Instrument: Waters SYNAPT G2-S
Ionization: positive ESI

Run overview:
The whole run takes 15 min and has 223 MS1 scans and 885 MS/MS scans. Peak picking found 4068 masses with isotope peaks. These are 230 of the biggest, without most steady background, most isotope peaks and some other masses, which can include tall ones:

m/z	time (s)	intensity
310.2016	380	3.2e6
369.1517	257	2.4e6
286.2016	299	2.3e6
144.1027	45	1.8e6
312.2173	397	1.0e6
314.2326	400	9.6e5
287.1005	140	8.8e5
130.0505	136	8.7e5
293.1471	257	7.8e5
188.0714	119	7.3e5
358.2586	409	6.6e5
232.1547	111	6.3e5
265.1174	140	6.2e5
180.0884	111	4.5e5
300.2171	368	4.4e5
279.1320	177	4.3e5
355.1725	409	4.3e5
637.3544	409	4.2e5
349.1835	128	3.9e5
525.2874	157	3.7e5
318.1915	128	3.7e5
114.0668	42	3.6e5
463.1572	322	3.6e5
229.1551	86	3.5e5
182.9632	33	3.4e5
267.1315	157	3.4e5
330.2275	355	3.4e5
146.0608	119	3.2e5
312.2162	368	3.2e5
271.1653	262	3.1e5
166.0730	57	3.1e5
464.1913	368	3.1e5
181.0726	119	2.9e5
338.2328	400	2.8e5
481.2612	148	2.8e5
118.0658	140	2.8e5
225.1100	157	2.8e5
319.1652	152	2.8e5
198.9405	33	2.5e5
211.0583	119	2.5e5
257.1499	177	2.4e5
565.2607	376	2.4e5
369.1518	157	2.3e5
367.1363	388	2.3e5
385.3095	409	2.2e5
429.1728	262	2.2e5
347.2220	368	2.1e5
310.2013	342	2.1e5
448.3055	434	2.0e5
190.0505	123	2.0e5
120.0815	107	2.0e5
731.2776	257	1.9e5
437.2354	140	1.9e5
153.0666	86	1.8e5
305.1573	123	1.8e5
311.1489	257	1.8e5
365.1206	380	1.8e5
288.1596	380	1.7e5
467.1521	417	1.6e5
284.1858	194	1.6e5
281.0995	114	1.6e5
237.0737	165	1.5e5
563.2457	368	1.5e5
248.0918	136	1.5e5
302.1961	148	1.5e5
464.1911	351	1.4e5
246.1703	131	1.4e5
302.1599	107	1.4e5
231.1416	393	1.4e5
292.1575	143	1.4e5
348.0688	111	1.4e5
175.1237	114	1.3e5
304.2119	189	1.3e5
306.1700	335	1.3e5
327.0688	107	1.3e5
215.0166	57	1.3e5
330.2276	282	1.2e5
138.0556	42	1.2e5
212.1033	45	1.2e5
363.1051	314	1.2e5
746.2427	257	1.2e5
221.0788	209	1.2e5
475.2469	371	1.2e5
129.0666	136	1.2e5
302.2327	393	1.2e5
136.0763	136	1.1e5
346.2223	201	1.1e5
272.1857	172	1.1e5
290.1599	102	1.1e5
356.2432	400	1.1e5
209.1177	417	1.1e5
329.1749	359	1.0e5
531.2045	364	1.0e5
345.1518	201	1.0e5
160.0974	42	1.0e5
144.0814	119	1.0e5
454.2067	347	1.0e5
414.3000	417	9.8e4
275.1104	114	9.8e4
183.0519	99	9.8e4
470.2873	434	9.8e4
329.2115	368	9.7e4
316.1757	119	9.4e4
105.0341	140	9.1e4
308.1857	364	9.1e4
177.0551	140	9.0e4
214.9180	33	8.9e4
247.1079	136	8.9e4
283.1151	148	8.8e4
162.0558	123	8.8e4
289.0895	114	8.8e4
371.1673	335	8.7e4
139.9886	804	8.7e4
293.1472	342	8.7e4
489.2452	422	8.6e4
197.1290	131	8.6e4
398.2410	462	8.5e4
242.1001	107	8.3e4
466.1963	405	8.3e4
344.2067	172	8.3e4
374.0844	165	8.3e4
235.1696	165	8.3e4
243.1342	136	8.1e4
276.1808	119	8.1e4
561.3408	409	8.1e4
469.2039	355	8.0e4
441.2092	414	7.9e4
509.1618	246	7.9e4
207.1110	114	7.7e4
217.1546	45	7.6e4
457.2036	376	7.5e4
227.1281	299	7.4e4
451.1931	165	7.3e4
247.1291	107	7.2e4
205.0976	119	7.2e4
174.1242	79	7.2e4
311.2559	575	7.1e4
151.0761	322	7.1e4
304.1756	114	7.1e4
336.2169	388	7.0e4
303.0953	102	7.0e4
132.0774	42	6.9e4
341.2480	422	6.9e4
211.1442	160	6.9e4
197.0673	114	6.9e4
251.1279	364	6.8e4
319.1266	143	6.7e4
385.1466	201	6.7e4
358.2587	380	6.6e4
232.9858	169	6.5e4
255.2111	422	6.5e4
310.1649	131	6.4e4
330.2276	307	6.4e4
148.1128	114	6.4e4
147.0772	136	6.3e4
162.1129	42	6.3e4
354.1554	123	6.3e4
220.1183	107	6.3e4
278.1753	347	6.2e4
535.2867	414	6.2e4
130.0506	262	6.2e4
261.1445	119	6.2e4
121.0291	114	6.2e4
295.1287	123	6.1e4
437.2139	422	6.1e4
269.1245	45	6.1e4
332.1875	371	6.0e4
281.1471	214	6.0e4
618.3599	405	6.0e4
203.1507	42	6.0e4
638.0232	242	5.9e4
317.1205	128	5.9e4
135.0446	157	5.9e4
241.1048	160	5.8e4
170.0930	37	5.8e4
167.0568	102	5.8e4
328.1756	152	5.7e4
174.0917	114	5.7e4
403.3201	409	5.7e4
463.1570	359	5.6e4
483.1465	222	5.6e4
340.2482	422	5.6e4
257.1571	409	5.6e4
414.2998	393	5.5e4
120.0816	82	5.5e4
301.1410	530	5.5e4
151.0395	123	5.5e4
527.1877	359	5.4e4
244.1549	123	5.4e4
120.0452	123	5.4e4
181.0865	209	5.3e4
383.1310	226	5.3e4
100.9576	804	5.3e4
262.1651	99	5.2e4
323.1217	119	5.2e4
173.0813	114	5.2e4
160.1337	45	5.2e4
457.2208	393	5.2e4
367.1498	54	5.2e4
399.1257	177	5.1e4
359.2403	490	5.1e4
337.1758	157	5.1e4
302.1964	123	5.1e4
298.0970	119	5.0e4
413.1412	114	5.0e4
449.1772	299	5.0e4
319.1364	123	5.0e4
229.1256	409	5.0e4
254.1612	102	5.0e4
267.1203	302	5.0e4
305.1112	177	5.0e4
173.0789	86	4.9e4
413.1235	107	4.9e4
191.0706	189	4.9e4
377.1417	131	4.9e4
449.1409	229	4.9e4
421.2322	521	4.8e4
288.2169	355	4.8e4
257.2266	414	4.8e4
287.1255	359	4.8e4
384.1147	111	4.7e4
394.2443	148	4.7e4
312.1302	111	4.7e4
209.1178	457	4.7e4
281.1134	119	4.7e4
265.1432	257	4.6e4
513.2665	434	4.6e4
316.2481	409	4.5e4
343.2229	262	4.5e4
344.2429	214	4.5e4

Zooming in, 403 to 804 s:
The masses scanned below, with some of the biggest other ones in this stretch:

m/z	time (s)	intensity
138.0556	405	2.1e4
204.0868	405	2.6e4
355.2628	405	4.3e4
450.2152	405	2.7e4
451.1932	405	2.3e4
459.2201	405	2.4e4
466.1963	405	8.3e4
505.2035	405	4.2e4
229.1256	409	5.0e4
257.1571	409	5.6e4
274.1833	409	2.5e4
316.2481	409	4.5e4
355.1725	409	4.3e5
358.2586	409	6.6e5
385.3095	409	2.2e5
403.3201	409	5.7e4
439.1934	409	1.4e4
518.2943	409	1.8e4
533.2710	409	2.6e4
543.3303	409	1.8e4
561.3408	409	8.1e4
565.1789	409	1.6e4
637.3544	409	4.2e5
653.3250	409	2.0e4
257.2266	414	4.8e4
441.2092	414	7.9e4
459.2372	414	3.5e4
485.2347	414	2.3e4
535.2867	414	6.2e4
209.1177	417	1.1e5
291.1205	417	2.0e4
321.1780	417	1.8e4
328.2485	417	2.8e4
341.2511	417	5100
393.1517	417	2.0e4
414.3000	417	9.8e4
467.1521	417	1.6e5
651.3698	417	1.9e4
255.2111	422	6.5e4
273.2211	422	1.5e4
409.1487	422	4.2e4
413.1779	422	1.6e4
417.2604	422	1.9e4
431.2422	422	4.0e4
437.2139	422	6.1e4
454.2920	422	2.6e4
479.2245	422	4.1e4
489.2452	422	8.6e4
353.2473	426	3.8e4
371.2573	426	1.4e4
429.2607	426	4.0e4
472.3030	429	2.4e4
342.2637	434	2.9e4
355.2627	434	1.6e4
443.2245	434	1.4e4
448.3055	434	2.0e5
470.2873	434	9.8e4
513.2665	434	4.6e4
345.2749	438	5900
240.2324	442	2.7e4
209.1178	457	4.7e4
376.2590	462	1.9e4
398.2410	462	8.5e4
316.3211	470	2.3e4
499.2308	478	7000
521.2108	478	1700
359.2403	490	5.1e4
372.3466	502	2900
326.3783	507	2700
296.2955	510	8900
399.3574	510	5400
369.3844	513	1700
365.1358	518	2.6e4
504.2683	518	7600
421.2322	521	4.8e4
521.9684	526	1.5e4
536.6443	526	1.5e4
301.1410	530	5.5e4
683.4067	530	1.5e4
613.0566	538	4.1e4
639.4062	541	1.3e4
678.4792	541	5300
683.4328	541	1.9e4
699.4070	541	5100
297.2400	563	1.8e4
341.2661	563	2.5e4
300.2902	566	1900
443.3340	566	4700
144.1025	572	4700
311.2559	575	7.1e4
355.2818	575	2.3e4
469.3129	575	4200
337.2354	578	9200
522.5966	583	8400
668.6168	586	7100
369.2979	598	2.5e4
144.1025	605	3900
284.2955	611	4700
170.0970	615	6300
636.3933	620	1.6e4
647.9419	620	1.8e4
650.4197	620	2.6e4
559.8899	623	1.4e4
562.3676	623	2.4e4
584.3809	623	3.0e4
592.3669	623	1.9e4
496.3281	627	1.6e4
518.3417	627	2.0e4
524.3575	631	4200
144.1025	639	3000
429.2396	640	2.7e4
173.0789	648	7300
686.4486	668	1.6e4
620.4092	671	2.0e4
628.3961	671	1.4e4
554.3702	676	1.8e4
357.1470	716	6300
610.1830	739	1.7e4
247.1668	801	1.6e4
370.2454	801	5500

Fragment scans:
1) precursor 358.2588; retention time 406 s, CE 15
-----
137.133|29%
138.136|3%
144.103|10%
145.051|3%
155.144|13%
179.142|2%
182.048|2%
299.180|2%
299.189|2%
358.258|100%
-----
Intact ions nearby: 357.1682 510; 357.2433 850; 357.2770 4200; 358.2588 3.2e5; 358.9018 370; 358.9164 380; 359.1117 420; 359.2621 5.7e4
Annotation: Ion C19H36NO5+, likely [M+H]+ of C19H35NO5; structure open. (p = 0.83).
Annotated peaks: m/z 137.133 C10H17+; m/z 144.103 C7H14NO2+; m/z 145.051 C6H9O4+; m/z 155.144 C10H19O+; m/z 179.142 C12H19O+; m/z 358.258 C19H36NO5+ (precursor)

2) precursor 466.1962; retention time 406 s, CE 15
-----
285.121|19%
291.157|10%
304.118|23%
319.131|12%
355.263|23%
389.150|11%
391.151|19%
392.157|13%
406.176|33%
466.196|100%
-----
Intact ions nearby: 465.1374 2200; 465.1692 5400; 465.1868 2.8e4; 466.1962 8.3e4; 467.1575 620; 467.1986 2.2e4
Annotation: Best ion formula, uncertain: C25H28N3O6+. (p = 0.58).
Structure candidates for C25H27N3O6 [M+H]+, most likely first: 0.32 Uroerythrin, C=CC1=C(C)C(=O)N=C1C=c1[nH]c(=Cc2[nH]c(O)c(C)c2CCC(=O)O)c(CCC(=O)O)c1C; 0.04 C=CC1=C(C)C(=Cc2[nH]c(C=C3NC(=O)C(C)=C3CCC(=O)O)c(CCC(=O)O)c2C)NC1=O; 0.04 C=CC1=C(C)C(C=c2[nH]c(=Cc3[nH]c(O)c(C)c3CCC(=O)O)c(CCC(=O)O)c2C)=NC1=O; 0.03 C=CC1=C(C)C(=O)NC1=Cc1[nH]c(C=C2NC(=O)C(C)=C2CCC(=O)O)c(CCC(=O)O)c1C; 0.57 other
Annotated peaks: m/z 304.118 C16H18NO5+; m/z 389.150 C23H21N2O4+ loss of C2H7NO2; m/z 391.151 C24H23O5+ loss of CH5N3O; m/z 406.176 C23H24N3O4+ loss of C2H4O2; m/z 466.196 C25H28N3O6+ (precursor)

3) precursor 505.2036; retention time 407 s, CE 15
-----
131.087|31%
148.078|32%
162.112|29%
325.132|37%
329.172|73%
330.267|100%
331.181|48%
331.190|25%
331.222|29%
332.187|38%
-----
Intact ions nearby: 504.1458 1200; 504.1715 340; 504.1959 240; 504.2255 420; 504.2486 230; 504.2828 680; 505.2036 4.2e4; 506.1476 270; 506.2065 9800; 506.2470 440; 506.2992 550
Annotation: Mass differences fit C6H8O6 to 329.172. Small ions: 131.087 C10H11+. No confident formula. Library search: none.

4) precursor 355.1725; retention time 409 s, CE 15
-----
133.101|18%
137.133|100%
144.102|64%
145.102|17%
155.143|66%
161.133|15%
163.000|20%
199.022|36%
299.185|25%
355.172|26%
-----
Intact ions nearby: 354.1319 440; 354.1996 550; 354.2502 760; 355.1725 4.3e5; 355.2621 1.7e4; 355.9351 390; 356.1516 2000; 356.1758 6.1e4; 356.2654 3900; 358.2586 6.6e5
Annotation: Ion C16H28NaO7+, likely [M+Na]+ of C16H28O7; structure open. A better scan would help confirm this. (p = 0.80).
Structure candidates for C16H28O7 [M+Na]+, most likely first: 0.23 CC1CCC(C(C)C)C(OC2OC(C(=O)O)C(O)C(O)C2O)C1; 0.77 other
Annotated peaks: m/z 133.101 C10H13+; m/z 137.133 C10H17+; m/z 145.102 C11H13+; m/z 155.143 C10H19O+; m/z 161.133 C12H17+; m/z 199.022 C6H8NaO6+; m/z 355.172 C16H28NaO7+ (precursor)

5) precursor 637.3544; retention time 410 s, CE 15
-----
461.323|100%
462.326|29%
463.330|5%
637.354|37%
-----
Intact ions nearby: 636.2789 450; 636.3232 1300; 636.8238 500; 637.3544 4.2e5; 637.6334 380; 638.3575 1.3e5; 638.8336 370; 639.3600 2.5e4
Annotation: Best ion formula, uncertain: C32H54NaO11+. A better scan would help confirm this. (p = 0.79).
Annotated peaks: m/z 461.323 C26H46NaO5+; m/z 637.354 C32H54NaO11+ (precursor)

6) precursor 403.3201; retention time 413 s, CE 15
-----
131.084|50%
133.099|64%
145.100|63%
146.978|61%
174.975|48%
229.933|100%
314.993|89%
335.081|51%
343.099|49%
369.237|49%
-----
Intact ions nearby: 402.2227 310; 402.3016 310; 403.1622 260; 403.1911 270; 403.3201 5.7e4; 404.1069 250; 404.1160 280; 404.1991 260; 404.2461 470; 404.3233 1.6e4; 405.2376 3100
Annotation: Best ion formula, uncertain: C26H43O3+. Another ion of the same compound would help confirm this. Some main peaks are unassigned, so the spectrum may be mixed.

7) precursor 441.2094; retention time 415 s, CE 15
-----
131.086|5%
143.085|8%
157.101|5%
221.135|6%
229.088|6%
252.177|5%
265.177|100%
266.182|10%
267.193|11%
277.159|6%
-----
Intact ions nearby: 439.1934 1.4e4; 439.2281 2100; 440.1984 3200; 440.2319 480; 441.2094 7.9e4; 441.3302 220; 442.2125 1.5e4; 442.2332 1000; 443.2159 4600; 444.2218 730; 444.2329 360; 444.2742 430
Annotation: Ion C20H34NaO9+, likely [M+Na]+ of C20H34O9; structure open. A better scan would help confirm this. (p = 0.90).
Annotated peaks: m/z 131.086 C10H11+; m/z 143.085 C11H11+; m/z 157.101 C12H13+; m/z 221.135 C17H17+; m/z 265.177 C14H26NaO3+; m/z 267.193 C14H28NaO3+

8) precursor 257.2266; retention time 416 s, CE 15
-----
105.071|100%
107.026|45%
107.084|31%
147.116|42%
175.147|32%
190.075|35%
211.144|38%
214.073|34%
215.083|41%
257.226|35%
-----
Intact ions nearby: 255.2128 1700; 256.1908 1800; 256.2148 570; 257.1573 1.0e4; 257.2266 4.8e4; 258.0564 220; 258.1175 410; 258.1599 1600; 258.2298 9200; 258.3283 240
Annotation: The ion is C19H29+. A better scan would help confirm this. Some main peaks are unassigned, so the spectrum may be mixed.

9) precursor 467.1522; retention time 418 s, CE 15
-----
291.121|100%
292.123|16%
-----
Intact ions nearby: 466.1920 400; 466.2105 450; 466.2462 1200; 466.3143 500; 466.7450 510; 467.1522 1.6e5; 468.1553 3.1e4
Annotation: Best ion formula, uncertain: C20H28NaO11+. (p = 0.63).
Annotated peaks: m/z 291.121 C14H20NaO5+

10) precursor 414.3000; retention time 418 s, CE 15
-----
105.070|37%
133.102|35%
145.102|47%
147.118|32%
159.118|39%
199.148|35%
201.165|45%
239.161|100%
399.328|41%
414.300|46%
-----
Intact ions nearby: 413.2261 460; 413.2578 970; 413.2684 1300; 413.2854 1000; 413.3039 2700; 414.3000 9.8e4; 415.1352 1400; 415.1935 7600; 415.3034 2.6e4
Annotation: The ion is C26H40NO3+. (p = 1.00).
Annotated peaks: m/z 105.070 C8H9+; m/z 133.102 C10H13+; m/z 145.102 C11H13+; m/z 147.118 C11H15+; m/z 159.118 C12H15+; m/z 199.148 C15H19+; m/z 201.165 C15H21+; m/z 414.300 C26H40NO3+ (precursor)

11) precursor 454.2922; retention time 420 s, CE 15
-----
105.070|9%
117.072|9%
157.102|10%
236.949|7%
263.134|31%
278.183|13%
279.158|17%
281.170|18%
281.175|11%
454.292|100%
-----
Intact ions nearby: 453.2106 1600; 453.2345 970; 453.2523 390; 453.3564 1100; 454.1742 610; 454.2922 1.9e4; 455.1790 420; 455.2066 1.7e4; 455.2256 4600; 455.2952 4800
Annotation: The ion is C26H41NNaO4+. Another ion of the same compound would help confirm this.

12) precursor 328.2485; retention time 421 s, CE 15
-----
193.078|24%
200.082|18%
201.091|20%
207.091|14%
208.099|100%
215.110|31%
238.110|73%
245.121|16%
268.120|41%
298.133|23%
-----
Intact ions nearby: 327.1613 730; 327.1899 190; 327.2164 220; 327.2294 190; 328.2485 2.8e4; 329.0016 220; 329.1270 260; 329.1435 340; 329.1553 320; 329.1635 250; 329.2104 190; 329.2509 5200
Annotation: Best ion formula, uncertain: C18H34NO4+. A better scan would help confirm this. Some main peaks are unassigned, so the spectrum may be mixed.

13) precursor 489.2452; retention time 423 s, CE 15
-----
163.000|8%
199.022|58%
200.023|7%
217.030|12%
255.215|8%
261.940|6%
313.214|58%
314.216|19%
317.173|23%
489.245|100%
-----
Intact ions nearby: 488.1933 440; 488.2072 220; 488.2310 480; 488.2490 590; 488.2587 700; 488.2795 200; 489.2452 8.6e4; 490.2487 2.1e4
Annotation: Best ion formula, uncertain: C25H38NaO8+. (p = 0.87).
Structure candidates for C25H38O8 [M+Na]+, most likely first: 0.25 Androsterone glucuronide, CC12CCC3C(CCC4CC(OC5OC(C(=O)O)C(O)C(O)C5O)CCC43C)C1CCC2=O; 0.75 other
Annotated peaks: m/z 163.000 C6H4NaO4+; m/z 199.022 C6H8NaO6+; m/z 313.214 C19H30NaO2+; m/z 489.245 C25H38NaO8+ (precursor)

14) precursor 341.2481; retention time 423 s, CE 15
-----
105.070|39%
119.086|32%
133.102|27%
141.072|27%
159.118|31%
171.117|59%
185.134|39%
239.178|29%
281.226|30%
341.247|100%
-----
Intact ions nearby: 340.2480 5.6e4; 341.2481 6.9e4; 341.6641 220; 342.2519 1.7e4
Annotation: The ion is C23H33O2+. (p = 1.00).
Annotated peaks: m/z 105.070 C8H9+; m/z 119.086 C9H11+; m/z 133.102 C10H13+; m/z 159.118 C12H15+; m/z 171.117 C13H15+; m/z 185.134 C14H17+; m/z 239.178 C18H23+; m/z 281.226 C21H29+ loss of C2H4O2; m/z 341.247 C23H33O2+ (precursor)

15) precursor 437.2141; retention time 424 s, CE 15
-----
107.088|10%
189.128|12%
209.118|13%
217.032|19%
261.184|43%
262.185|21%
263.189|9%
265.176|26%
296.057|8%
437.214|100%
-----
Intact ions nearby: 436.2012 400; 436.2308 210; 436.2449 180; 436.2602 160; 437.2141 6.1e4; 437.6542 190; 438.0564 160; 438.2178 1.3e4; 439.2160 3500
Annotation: Mass differences fit C6H8O6 to 261.184. No confident formula. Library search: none.

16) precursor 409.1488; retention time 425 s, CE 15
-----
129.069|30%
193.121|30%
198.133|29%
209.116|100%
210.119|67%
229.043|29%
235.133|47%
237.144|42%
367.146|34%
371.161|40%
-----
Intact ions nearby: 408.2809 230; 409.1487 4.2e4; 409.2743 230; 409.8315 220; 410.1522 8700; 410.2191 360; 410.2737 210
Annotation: Best ion formula, uncertain: C20H25O9+. Another ion of the same compound would help confirm this. Some main peaks are unassigned, so the spectrum may be mixed.

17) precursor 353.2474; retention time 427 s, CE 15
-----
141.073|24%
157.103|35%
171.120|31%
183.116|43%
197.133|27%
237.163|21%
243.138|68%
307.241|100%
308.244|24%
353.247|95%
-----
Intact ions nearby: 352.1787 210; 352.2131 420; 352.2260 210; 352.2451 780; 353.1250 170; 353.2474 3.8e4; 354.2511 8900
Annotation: The ion is C24H33O2+. (p = 0.91).
Annotated peaks: m/z 183.116 C14H15+; m/z 197.133 C15H17+; m/z 237.163 C18H21+; m/z 243.138 C16H19O2+; m/z 307.241 C23H31+ loss of CH2O2; m/z 353.247 C24H33O2+ (precursor)

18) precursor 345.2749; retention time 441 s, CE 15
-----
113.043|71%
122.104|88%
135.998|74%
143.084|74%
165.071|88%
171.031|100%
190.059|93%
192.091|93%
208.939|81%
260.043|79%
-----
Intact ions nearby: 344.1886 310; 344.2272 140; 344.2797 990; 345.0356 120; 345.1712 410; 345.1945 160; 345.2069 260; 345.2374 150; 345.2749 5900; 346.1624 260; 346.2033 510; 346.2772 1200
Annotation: Best ion formula, uncertain: C18H37N2O4+. A better scan would help confirm this. Some main peaks are unassigned, so the spectrum may be mixed.

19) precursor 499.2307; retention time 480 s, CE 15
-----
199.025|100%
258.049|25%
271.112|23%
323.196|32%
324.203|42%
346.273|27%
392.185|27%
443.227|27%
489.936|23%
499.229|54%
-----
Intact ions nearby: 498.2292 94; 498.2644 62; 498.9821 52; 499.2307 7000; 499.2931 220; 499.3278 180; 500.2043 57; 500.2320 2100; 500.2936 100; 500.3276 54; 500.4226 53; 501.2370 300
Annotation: Best ion formula, uncertain: C26H36NaO8+. Some main peaks are unassigned, so the spectrum may be mixed.

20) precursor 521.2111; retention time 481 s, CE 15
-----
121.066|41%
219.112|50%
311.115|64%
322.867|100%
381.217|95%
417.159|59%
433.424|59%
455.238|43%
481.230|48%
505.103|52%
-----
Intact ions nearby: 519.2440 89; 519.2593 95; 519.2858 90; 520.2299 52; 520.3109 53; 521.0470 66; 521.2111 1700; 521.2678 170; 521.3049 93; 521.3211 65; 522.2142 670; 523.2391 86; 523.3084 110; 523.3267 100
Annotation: Small ions: 121.066 C8H9O+. No confident formula. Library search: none.

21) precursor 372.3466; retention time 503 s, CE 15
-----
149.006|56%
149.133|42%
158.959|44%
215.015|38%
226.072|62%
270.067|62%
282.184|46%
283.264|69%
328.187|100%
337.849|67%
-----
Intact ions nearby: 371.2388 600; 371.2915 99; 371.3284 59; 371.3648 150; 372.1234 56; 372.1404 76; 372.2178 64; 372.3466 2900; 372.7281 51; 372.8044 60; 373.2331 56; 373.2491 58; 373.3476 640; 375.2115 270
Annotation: Best ion formula, uncertain: C22H46NO3+. A better scan would help confirm this. Some main peaks are unassigned, so the spectrum may be mixed.

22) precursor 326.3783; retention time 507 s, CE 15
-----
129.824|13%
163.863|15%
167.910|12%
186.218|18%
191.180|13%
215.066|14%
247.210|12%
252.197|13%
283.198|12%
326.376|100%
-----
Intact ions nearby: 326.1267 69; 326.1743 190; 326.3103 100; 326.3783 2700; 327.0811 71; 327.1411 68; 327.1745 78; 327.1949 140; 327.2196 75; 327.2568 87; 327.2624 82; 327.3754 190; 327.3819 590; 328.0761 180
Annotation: Best ion formula, uncertain: C22H48N+. A better scan would help confirm this. Some main peaks are unassigned, so the spectrum may be mixed.

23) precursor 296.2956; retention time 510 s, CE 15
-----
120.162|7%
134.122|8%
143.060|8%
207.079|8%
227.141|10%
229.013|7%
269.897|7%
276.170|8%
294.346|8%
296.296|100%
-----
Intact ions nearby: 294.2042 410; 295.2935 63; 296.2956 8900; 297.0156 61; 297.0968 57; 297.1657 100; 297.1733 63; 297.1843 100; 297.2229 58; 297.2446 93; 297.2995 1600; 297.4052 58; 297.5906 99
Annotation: Best ion formula, uncertain: C19H38NO+. May be an in-source fragment.

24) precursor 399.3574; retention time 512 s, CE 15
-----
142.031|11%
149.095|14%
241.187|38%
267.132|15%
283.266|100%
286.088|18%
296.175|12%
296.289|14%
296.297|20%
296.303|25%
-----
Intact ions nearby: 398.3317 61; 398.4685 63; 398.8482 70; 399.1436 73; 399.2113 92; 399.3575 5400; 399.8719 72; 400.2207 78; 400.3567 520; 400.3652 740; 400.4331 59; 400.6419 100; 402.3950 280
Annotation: The ion is C23H47N2O3+. A better scan would help confirm this. Some main peaks are unassigned, so the spectrum may be mixed.

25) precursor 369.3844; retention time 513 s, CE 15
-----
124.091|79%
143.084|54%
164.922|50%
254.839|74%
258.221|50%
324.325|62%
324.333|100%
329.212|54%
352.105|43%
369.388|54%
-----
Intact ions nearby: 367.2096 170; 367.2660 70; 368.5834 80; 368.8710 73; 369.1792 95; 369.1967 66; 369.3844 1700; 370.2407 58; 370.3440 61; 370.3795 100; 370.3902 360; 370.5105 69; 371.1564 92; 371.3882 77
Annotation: Best ion formula, uncertain: C23H49N2O+. A better scan would help confirm this. Some main peaks are unassigned, so the spectrum may be mixed.

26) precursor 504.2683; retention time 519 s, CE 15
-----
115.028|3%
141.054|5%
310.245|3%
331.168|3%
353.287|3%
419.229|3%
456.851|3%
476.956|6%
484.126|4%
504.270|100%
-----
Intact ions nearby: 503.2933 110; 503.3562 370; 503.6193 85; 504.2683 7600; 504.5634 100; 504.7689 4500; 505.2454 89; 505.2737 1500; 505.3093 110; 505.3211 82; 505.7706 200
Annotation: No confident formula. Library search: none.

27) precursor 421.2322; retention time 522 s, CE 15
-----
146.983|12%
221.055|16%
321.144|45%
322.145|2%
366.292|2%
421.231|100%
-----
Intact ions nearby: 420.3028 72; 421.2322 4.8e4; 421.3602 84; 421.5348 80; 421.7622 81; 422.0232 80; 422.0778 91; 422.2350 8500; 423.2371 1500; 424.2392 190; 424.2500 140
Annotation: [M+Na]+ of C18H39O7P; best candidate, uncertain: Tri(butoxyethyl)phosphate, CCCCOCCOP(=O)(OCCOCCCC)OCCOCCCC. (p = 0.61). Likely class: Organic phosphoric acids and derivatives.
Structure candidates for C18H39O7P [M+Na]+, most likely first: 0.74 Tri(butoxyethyl)phosphate, CCCCOCCOP(=O)(OCCOCCCC)OCCOCCCC; 0.26 other
Annotated peaks: m/z 146.983 C2H5NaO4P+; m/z 221.055 C6H15NaO5P+; m/z 321.144 C12H27NaO6P+; m/z 421.231 C18H39NaO7P+ (precursor)

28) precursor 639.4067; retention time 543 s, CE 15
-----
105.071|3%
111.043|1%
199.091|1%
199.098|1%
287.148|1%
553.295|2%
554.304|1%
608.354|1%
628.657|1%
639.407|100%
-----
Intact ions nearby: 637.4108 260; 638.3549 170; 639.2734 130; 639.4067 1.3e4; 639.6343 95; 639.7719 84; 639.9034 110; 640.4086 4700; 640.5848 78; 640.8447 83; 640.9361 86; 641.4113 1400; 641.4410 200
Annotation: Best ion formula, uncertain: C35H59O10+. A better scan would help confirm this.

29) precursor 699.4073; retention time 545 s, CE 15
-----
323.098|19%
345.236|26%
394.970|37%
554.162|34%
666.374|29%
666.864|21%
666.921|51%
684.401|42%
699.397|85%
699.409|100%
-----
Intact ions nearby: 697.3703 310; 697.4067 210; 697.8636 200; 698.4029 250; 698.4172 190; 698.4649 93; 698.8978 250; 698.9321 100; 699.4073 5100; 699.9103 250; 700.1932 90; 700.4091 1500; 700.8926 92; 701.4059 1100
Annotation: The ion is C35H64KO11+. Another ion of the same compound would help confirm this. Some main peaks are unassigned, so the spectrum may be mixed.

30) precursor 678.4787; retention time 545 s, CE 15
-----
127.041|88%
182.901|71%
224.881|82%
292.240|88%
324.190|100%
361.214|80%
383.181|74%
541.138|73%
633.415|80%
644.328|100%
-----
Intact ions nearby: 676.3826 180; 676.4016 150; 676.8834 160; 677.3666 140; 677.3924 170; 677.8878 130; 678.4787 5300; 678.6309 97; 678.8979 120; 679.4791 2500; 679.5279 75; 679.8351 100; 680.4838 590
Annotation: Elutes with scan 29, and the two masses fit one molecule, C35H64O11, as [M+K]+ there and [M+NH4]+ here. That would make the ion C35H68NO11+.

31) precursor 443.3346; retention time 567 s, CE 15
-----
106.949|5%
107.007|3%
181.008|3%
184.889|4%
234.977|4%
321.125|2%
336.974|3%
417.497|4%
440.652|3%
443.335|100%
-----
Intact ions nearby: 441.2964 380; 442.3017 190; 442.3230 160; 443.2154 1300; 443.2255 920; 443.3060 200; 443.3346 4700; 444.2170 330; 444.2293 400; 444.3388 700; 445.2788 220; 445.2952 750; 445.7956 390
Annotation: No confident formula. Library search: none.

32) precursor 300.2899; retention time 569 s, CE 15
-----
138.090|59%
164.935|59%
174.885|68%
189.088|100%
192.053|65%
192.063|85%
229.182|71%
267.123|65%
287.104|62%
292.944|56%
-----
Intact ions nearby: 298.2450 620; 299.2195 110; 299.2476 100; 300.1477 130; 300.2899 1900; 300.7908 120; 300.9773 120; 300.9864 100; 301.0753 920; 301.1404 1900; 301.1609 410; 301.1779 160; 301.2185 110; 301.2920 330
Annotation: Best ion formula, uncertain: C18H38NO2+. Some main peaks are unassigned, so the spectrum may be mixed. The spectrum may be mixed.

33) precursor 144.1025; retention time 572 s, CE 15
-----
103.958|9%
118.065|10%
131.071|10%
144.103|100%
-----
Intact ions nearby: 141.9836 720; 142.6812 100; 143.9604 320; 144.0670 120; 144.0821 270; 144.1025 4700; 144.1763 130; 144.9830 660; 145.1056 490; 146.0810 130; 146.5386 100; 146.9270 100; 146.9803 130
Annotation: Best ion formula, uncertain: C7H14NO2+.

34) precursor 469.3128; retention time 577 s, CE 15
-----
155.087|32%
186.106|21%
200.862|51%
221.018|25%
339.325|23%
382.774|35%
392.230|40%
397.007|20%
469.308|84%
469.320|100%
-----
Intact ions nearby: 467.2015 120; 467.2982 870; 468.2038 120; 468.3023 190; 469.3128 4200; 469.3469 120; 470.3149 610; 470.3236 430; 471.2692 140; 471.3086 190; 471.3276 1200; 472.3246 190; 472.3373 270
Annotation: Small ions: 155.087 C12H11+. No confident formula. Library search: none.

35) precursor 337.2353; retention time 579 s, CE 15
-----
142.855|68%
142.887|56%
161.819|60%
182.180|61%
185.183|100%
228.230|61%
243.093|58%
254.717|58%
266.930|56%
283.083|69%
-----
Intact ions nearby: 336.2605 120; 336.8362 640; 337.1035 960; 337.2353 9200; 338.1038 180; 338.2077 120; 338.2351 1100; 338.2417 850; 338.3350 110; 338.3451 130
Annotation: Best ion formula, uncertain: C18H34NaO4+. Another ion of the same compound would help confirm this. Some main peaks are unassigned, so the spectrum may be mixed.

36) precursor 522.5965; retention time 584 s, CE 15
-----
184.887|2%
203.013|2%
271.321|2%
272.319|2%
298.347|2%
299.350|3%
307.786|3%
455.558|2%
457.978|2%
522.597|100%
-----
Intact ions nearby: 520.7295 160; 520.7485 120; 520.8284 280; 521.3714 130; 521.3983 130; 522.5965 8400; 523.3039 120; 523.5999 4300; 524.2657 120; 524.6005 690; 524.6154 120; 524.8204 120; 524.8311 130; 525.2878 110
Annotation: Best ion formula, uncertain: C36H76N+. A better scan would help confirm this.

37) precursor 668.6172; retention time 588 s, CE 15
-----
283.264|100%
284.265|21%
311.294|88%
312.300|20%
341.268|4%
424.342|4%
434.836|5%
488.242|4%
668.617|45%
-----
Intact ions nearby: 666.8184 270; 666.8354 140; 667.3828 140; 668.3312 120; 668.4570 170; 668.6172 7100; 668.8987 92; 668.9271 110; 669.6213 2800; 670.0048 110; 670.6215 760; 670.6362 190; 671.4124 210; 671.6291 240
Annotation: Best ion formula, uncertain: C41H82NO5+.
Annotated peaks: m/z 283.264 C18H35O2+; m/z 311.294 C20H39O2+; m/z 341.268 C20H37O4+; m/z 668.617 C41H82NO5+ (precursor)

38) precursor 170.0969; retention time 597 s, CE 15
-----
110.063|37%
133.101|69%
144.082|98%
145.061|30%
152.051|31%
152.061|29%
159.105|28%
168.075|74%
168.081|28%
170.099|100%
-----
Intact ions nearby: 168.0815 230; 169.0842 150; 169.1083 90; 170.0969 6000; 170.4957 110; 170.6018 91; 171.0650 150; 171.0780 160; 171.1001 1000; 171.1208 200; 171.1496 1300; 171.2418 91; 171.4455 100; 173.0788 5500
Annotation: Best ion formula, uncertain: C12H12N+.

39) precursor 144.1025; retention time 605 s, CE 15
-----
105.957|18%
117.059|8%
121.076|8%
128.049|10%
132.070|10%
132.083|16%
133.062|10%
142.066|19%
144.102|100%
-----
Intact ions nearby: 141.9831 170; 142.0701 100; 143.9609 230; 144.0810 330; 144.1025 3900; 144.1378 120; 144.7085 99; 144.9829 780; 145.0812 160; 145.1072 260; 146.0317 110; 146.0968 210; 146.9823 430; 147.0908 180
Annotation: Best ion formula, uncertain: C7H14NO2+. A better scan would help confirm this.

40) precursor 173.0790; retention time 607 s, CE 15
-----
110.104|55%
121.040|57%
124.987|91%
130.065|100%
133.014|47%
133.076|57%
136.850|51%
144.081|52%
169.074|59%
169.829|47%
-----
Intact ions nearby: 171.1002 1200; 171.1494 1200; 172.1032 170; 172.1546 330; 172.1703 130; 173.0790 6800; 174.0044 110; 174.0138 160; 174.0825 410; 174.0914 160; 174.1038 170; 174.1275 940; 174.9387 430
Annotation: No confident formula. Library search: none.

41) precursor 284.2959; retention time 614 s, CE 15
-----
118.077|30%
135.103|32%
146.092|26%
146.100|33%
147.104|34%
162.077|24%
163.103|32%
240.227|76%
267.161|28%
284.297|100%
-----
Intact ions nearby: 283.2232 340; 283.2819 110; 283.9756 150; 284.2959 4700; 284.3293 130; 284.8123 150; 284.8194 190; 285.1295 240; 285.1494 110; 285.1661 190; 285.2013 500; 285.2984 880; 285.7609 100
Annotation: Best ion formula, uncertain: C18H38NO+. A better scan would help confirm this. Some main peaks are unassigned, so the spectrum may be mixed.

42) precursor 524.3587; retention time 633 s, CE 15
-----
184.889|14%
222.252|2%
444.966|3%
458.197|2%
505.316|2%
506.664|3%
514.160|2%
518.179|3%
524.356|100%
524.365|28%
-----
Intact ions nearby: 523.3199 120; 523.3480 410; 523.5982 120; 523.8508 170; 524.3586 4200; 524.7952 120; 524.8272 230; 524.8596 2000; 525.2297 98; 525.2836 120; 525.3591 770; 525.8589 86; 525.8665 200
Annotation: Likely multiply charged ion. Another ion of the same compound would help confirm this. (p = 0.90)

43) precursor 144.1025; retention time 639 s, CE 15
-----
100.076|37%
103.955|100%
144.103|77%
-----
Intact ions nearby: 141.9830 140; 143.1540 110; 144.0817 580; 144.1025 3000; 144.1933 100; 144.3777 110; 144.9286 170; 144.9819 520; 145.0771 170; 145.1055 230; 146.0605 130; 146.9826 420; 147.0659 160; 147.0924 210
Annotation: Best ion formula, uncertain: C7H14NO2+. A better scan would help confirm this. The spectrum may be mixed.

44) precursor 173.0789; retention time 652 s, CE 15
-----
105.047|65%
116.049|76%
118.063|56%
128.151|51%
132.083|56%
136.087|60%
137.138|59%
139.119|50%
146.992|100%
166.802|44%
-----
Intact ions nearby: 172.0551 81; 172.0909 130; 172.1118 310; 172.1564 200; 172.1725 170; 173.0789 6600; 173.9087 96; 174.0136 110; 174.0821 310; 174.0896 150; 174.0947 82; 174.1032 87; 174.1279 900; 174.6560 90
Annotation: No confident formula. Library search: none.

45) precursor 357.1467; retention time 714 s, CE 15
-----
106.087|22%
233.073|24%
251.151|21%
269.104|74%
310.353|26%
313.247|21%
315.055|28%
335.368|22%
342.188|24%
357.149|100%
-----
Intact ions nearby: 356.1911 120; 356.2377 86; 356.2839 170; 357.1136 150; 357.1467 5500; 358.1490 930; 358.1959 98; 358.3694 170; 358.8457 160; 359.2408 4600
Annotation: Small ions: 106.087 C4H12NO2+. No confident formula. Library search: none.

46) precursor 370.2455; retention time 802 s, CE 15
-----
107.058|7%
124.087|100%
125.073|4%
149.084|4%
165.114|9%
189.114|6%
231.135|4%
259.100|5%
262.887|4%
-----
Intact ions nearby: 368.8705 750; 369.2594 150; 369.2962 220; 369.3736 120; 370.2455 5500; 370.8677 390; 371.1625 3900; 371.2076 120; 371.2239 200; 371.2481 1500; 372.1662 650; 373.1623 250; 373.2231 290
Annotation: No confident formula. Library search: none.

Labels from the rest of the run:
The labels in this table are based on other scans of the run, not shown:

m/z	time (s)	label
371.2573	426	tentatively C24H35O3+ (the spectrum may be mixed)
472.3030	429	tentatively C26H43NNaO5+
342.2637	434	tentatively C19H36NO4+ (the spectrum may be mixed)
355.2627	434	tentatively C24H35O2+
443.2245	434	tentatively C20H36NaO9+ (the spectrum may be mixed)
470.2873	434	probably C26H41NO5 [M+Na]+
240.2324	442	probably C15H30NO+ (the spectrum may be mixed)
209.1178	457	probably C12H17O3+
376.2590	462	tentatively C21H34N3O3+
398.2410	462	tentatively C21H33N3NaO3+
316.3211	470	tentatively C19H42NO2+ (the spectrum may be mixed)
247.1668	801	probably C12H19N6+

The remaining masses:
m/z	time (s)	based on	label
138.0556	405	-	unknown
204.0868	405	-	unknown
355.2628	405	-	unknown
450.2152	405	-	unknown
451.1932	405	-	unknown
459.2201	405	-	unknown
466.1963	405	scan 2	tentatively C25H28N3O6+
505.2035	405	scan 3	unknown
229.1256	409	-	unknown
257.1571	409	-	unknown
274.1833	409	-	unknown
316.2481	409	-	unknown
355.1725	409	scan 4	probably C16H28O7 [M+Na]+
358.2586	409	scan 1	probably C19H35NO5 [M+H]+
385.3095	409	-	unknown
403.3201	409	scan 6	tentatively C26H43O3+ (the spectrum may be mixed)
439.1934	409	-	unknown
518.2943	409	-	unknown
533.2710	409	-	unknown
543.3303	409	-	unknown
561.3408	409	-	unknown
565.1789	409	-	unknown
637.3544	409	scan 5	tentatively C32H54NaO11+
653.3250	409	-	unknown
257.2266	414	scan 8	probably C19H29+ (the spectrum may be mixed)
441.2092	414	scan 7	probably C20H34O9 [M+Na]+
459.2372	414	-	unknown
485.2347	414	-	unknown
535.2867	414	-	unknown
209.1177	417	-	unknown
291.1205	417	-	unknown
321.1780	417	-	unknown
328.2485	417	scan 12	tentatively C18H34NO4+ (the spectrum may be mixed)
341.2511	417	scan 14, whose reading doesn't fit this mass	unknown
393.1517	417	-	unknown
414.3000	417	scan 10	C26H40NO3+
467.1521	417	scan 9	tentatively C20H28NaO11+
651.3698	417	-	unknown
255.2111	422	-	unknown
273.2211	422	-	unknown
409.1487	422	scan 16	tentatively C20H25O9+ (the spectrum may be mixed)
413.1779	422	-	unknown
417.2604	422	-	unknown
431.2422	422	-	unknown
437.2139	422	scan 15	unknown
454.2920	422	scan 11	probably C26H41NNaO4+
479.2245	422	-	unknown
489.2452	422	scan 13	tentatively C25H38NaO8+
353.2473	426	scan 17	C24H33O2+
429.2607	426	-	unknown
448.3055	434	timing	probably [M+H]+ of the molecule that gives 470.2873 (C26H41NO5)
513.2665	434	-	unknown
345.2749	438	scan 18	tentatively C18H37N2O4+ (the spectrum may be mixed)
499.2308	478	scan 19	tentatively C26H36NaO8+ (the spectrum may be mixed)
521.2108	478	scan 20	unknown
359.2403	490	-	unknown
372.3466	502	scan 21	tentatively C22H46NO3+ (the spectrum may be mixed)
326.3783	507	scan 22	tentatively C22H48N+ (the spectrum may be mixed)
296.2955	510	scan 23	tentatively C19H38NO+
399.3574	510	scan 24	probably C23H47N2O3+ (the spectrum may be mixed)
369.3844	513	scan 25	tentatively C23H49N2O+ (the spectrum may be mixed)
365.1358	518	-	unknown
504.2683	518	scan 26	unknown
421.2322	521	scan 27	tentatively Tri(butoxyethyl)phosphate, C18H39O7P [M+Na]+, usually a lab contaminant
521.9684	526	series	likely a PEG-type polymer or detergent, one of a series 44.026 Da apart in neutral mass
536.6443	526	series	likely a PEG-type polymer or detergent, one of a series 44.026 Da apart in neutral mass
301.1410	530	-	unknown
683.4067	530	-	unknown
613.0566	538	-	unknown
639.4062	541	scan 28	tentatively C35H59O10+, in a PEG-type series, so probably a contaminant
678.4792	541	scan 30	probably C35H68NO11+ (the spectrum may be mixed), which with 683.4328 and 699.4070 fits [M+NH4]+ of C35H64O11
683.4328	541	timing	probably [M+Na]+ of the molecule that gives 678.4792 (C35H64O11)
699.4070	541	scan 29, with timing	probably [M+K]+ of the molecule that gives 678.4792 (C35H64O11)
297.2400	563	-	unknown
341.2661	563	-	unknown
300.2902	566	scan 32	tentatively C18H38NO2+ (the spectrum may be mixed)
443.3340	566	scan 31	unknown
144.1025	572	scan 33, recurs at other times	tentatively C7H14NO2+ (perhaps background, or a peak's tail)
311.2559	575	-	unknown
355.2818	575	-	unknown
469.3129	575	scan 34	unknown
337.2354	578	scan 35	tentatively C18H34NaO4+ (the spectrum may be mixed)
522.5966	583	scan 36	tentatively C36H76N+
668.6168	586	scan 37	tentatively C41H82NO5+
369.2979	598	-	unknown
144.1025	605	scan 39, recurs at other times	tentatively C7H14NO2+ (perhaps background, or a peak's tail)
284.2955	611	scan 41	tentatively C18H38NO+ (the spectrum may be mixed)
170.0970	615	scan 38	tentatively C12H12N+
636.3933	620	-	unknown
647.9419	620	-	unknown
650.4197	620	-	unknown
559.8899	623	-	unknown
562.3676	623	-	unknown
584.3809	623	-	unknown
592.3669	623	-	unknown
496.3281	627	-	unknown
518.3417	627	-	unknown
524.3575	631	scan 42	probably a multiply charged ion
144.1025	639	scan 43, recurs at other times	tentatively C7H14NO2+ (the spectrum may be mixed) (perhaps background, or a peak's tail)
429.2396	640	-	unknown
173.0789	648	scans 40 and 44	unknown
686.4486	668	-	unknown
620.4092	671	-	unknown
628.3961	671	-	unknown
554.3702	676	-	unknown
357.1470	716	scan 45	unknown
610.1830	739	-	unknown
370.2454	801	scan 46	unknown

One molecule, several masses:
- At 434 s, 2 masses probably come from one molecule, C26H41NO5: 470.2873 [M+Na]+ and 448.3055 [M+H]+.
- At 541 s, 3 masses probably come from one molecule, C35H64O11: 678.4792 [M+NH4]+, 683.4328 [M+Na]+ and 699.4070 [M+K]+.